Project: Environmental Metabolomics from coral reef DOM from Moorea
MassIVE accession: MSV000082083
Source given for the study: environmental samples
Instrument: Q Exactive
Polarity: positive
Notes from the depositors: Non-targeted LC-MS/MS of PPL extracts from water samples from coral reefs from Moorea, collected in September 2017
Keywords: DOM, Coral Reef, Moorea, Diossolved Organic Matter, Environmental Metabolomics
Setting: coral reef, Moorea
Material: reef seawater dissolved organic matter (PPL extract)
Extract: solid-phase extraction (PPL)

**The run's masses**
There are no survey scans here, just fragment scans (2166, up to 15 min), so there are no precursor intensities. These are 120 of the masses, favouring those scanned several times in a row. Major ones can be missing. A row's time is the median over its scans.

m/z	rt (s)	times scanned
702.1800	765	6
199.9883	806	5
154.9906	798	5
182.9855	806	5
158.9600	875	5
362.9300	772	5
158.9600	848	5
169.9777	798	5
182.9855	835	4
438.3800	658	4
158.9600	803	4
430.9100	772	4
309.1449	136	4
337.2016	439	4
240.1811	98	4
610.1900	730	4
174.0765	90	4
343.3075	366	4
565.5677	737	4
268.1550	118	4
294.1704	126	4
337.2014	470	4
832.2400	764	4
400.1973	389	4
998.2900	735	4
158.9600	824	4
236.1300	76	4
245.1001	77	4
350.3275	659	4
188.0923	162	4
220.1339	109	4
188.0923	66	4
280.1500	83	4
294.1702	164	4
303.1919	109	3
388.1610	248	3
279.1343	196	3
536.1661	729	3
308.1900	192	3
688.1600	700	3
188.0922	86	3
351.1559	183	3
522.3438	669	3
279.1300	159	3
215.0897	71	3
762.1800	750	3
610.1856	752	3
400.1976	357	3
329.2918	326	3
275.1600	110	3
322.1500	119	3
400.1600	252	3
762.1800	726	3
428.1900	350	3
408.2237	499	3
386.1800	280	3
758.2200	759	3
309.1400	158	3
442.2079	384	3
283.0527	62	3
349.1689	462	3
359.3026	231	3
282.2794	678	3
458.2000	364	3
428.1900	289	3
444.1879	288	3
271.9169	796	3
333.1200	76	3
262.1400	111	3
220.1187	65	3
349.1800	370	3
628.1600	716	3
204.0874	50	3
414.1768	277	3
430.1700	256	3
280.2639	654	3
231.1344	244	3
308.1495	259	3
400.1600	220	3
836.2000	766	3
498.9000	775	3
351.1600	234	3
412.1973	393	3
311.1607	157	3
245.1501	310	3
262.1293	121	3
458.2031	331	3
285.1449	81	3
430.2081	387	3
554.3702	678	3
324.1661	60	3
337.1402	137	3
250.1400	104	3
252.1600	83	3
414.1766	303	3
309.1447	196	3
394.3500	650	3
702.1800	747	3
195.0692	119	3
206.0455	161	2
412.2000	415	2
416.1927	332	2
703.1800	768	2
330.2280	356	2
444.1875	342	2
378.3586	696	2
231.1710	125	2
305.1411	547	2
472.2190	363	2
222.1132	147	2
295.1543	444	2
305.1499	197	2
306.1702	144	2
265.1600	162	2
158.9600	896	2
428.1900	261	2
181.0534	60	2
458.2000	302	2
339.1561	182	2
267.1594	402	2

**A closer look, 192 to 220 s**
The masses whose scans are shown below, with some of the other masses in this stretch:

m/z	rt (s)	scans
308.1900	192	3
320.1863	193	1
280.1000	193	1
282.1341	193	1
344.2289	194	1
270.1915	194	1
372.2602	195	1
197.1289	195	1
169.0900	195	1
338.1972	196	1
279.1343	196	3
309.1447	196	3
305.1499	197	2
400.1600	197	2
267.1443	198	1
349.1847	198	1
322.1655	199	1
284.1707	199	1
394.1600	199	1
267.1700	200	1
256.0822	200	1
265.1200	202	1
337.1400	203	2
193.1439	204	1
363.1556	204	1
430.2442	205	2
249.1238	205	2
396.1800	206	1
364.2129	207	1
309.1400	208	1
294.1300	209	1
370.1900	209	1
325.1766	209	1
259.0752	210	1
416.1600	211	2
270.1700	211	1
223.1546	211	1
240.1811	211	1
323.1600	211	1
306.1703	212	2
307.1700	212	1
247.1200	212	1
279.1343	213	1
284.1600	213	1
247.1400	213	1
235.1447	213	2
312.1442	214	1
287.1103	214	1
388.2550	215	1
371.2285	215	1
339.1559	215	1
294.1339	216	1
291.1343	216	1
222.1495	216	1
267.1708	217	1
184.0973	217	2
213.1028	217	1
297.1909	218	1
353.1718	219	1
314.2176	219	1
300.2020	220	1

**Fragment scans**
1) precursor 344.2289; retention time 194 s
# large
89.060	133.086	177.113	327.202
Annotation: heptaethylene glycol, OCCOCCOCCOCCOCCOCCOCCO; C14H30O8, [M+NH4]+. No standard was run. Class: Organooxygen compounds.
Candidates for C14H30O8 [M+NH4]+, with the chance of each: heptaethylene glycol, OCCOCCOCCOCCOCCOCCOCCO: 0.96; something else: 0.04

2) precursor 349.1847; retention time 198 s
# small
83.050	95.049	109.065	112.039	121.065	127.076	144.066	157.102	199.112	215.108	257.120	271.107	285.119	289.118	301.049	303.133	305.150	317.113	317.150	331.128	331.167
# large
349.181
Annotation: Appears at about the same time as scan 1, and the two masses fit one molecule, C14H30O8, as [M+NH4]+ there and [M+Na]+ here. Without that clue: Low-mass fragments fit 157.102 C12H13+, 144.066 C6H10NO3+, 127.076 C7H11O2+, 112.039 C5H6NO2+, 109.065 C7H9O+.

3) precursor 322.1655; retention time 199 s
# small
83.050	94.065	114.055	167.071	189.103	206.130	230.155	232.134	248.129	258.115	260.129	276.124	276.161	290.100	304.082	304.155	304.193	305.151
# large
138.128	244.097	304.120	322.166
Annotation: Ion C17H24NO5+, likely [M+H]+ of C17H23NO5; structure open.

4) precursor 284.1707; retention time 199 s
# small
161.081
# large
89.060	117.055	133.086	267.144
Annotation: Assigned product ions: 267.144 C11H23O7+, 133.086 C6H13O3+, 117.055 C5H9O3+, 89.060 C4H9O2+. [M+NH4]+ of C11H22O7; best candidate, uncertain: COC(=O)COCCOCCOCCOCCO. Class: Carboxylic acids and derivatives.
Candidates for C11H22O7 [M+NH4]+, with the chance of each: COC(=O)COCCOCCOCCOCCO: 0.69; something else: 0.31

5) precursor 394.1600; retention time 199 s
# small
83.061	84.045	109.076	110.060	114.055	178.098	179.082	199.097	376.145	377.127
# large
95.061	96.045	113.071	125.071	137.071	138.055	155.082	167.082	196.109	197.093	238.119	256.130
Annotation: Peaks explained: 197.093 C9H13N2O3+, 167.082 C8H11N2O2+, 155.082 C7H11N2O2+. Ion formula probably C18H24N3O7+.

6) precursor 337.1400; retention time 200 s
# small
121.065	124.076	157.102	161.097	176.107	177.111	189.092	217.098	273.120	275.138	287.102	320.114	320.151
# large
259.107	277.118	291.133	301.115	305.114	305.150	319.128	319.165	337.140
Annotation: Ion formula probably C16H21N2O6+.

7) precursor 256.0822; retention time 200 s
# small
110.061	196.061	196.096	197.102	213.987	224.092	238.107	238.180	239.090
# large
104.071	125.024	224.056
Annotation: Ion C11H14NO6+, likely [M+H]+ of C11H13NO6; structure open.

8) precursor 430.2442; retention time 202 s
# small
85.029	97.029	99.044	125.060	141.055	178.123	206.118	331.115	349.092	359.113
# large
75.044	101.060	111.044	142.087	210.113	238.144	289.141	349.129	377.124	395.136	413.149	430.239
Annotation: Tentative formulas, best first: C21H36NO8+ 0.52. Under C21H36NO8+: assigned ions: 238.144 C13H20NO3+, 210.113 C11H16NO3+, 206.118 C12H16NO2+, 111.044 C6H7O2+, 101.060 C5H9O2+, 75.044 C3H7O2+.

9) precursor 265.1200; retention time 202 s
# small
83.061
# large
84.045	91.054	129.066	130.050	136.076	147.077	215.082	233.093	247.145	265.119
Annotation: C13H16N2O4, [M+H]+: Phenylacetylglutamine or an isomer (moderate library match). N=C(O)CCC(N=C(O)Cc1ccccc1)C(=O)O. Belongs to Organic acids and derivatives / Carboxylic acids and derivatives.

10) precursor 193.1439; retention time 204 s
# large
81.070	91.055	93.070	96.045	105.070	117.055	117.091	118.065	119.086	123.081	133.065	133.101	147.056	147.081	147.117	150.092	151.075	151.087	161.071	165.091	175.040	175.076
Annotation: Low-mass fragments fit 118.065 C8H8N+, 117.091 C6H13O2+.

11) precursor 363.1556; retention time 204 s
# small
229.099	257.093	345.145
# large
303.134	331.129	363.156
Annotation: Assigned product ions: 345.145 C18H21N2O5+, 331.129 C17H19N2O5+, 303.134 C16H19N2O4+, 257.093 C14H13N2O3+. Ion C18H23N2O6+, likely [M+H]+ of C18H22N2O6; structure open.

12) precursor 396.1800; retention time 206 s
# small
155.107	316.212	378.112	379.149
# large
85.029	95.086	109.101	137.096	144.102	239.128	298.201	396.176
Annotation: Tentative formulas, best first: C16H31NO8P+ 0.16. Low-mass fragments fit 144.102 C7H14NO2+, 137.096 C9H13O+, 109.101 C8H13+, 95.086 C7H11+, 85.029 C4H5O2+.

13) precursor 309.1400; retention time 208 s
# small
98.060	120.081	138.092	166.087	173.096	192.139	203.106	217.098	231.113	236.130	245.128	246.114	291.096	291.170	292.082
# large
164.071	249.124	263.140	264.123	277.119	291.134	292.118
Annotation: Low-mass fragments fit 120.081 C8H10N+, 98.060 C5H8NO+.

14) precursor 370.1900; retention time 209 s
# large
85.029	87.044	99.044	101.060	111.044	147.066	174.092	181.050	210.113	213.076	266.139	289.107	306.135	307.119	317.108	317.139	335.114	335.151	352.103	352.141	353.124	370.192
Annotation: Low-mass fragments fit 147.066 C6H11O4+, 111.044 C6H7O2+, 101.060 C5H9O2+, 99.044 C5H7O2+, 87.044 C4H7O2+.

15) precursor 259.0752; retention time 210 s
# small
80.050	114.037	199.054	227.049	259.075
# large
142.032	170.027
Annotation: Fragment formulas: 199.054 C8H11N2O2S+, 170.027 C7H8NO2S+, 142.032 C6H8NOS+, 114.037 C5H8NS+. Ion C10H15N2O4S+, likely [M+H]+ of C10H14N2O4S; structure open. Class: Carboxylic acids and derivatives.

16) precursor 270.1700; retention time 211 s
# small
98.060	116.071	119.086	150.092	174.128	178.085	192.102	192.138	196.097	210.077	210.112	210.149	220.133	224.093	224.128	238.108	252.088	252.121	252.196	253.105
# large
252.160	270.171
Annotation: Ion formula probably C14H24NO4+.

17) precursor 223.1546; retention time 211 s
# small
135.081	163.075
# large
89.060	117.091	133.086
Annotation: [M+H]+ of C10H22O5; best candidate, uncertain: 3,6,9,12-Tetraoxatetradecan-1-ol, CCOCCOCCOCCOCCO. Class: Organooxygen compounds.
Candidates for C10H22O5 [M+H]+, with the chance of each: 3,6,9,12-Tetraoxatetradecan-1-ol, CCOCCOCCOCCOCCO: 0.57; something else: 0.43

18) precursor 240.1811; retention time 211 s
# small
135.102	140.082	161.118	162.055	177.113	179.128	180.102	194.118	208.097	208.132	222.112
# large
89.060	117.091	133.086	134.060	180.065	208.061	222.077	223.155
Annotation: Comes out with scan 17, and the two masses fit one molecule, C10H22O5, as [M+H]+ there and [M+NH4]+ here. [M+NH4]+ of C10H22O5; best candidate, uncertain: 3,6,9,12-Tetraoxatetradecan-1-ol, CCOCCOCCOCCOCCO. Class: Organooxygen compounds.
Candidates for C10H22O5 [M+NH4]+, with the chance of each: 3,6,9,12-Tetraoxatetradecan-1-ol, CCOCCOCCOCCOCCO: 0.67; something else: 0.33

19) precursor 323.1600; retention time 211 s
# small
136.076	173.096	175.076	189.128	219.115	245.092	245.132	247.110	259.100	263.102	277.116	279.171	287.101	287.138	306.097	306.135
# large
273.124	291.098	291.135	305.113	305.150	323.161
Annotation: Ion formula probably C16H23N2O5+.

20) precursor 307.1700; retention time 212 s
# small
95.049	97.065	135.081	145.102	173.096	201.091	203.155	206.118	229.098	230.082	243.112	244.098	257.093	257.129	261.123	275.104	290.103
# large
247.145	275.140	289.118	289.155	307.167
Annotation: Low-mass fragments fit 97.065 C6H9O+, 95.049 C6H7O+.

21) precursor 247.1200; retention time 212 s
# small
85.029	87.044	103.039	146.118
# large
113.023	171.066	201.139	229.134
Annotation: Low-mass fragments fit 146.118 C7H16NO2+, 85.029 C4H5O2+.

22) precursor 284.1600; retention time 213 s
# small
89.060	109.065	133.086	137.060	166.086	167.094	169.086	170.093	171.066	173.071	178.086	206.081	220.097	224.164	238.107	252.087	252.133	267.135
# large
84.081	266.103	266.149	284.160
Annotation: Ion formula probably C13H22N3O4+. This scan alone may not settle the call.

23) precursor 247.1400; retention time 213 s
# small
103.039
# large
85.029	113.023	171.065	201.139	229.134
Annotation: Low-mass fragments fit 85.029 C4H5O2+.

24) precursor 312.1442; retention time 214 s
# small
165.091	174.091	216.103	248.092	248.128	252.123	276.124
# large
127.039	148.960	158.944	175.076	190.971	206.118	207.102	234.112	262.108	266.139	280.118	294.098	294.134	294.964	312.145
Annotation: Ion formula probably C15H22NO6+. This scan alone may not settle the call.

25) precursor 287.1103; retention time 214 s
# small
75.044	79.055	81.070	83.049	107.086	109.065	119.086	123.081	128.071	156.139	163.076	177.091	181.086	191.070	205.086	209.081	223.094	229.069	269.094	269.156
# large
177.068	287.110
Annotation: Ion C11H20NaO7+, likely [M+Na]+ of C11H20O7; structure open. Another ion of the same compound would help confirm this.

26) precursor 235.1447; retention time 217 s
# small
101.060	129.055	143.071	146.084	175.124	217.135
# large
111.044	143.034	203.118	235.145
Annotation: Ion C13H19N2O2+, likely [M+H]+ of C13H18N2O2; structure open.

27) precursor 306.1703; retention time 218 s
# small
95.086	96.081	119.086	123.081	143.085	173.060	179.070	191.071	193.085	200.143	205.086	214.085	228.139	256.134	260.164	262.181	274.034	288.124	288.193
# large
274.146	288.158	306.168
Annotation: Neutral losses: CO2 to 262.181, CH2O2 to 260.164. Low-mass fragments fit 143.085 C11H11+, 123.081 C8H11O+, 119.086 C9H11+, 96.081 C6H10N+, 95.086 C7H11+.

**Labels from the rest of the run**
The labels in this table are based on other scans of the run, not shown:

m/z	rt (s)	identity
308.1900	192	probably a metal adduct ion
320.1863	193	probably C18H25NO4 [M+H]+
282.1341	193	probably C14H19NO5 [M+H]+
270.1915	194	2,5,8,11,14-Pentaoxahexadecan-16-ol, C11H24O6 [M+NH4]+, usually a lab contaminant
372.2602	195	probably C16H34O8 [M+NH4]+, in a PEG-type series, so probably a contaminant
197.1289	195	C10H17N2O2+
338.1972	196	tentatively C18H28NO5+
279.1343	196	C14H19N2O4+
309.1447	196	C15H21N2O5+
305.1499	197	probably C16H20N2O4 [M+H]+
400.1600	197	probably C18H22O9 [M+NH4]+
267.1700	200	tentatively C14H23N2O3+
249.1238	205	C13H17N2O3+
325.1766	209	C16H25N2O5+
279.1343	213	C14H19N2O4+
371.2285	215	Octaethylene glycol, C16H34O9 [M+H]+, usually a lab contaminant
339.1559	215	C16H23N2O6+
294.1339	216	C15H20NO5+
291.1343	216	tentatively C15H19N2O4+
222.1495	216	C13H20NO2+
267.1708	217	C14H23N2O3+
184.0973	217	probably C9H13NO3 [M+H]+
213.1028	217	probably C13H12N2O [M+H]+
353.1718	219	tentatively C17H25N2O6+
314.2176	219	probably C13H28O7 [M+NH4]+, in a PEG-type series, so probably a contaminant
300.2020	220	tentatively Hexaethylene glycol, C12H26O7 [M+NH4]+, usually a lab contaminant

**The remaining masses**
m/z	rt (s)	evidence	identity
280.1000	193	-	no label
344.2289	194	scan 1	heptaethylene glycol, C14H30O8 [M+NH4]+, usually a lab contaminant
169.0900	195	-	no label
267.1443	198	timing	probably [M+H]+ of the molecule that gives 284.1707 (tentatively COC(=O)COCCOCCOCCOCCO), usually a lab contaminant
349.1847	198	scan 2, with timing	probably [M+Na]+ of the molecule that gives 344.2289 (heptaethylene glycol), usually a lab contaminant
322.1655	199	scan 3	probably C17H23NO5 [M+H]+
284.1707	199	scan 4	tentatively COC(=O)COCCOCCOCCOCCO, C11H22O7 [M+NH4]+, usually a lab contaminant
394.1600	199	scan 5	tentatively C18H24N3O7+
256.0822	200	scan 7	probably C11H13NO6 [M+H]+
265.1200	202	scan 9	tentatively Phenylacetylglutamine or an isomer, C13H16N2O4 [M+H]+
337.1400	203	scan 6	tentatively C16H21N2O6+
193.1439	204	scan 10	no label
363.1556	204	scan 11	probably C18H22N2O6 [M+H]+
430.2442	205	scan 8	no label
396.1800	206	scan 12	no label
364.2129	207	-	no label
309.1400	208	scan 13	no label
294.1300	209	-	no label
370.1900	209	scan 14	no label
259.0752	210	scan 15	probably C10H14N2O4S [M+H]+
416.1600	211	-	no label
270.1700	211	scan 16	tentatively C14H24NO4+
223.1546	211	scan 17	tentatively 3,6,9,12-Tetraoxatetradecan-1-ol, C10H22O5 [M+H]+, usually a lab contaminant
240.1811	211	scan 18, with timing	probably [M+NH4]+ of the molecule that gives 223.1546 (tentatively 3,6,9,12-Tetraoxatetradecan-1-ol), usually a lab contaminant
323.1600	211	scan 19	tentatively C16H23N2O5+
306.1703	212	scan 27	no label
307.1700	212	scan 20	no label
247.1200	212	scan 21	no label
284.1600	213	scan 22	tentatively C13H22N3O4+
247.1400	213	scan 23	no label
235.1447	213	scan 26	probably C13H18N2O2 [M+H]+
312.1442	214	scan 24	tentatively C15H22NO6+
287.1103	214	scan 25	probably C11H20O7 [M+Na]+
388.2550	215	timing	probably [M+NH4]+ of the molecule that gives 371.2285 (Octaethylene glycol), usually a lab contaminant
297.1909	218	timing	probably [M+H]+ of the molecule that gives 314.2176 (C13H28O7), in a PEG-type series, so probably a contaminant

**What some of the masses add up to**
- At 194 s, 2 masses probably come from one molecule, heptaethylene glycol (C14H30O8), usually a lab contaminant: 344.2289 [M+NH4]+ and 349.1847 [M+Na]+.
- At 199 s, 2 masses probably come from one molecule, tentatively COC(=O)COCCOCCOCCOCCO (C11H22O7), usually a lab contaminant: 284.1707 [M+NH4]+ and 267.1443 [M+H]+.
- At 211 s, 2 masses probably come from one molecule, tentatively 3,6,9,12-Tetraoxatetradecan-1-ol (C10H22O5), usually a lab contaminant: 223.1546 [M+H]+ and 240.1811 [M+NH4]+.
- At 215 s, 2 masses probably come from one molecule, Octaethylene glycol (C16H34O9), usually a lab contaminant: 371.2285 [M+H]+ and 388.2550 [M+NH4]+.
- At 219 s, 2 masses probably come from one molecule, C13H28O7, in a PEG-type series, so probably a contaminant: 314.2176 [M+NH4]+ and 297.1909 [M+H]+.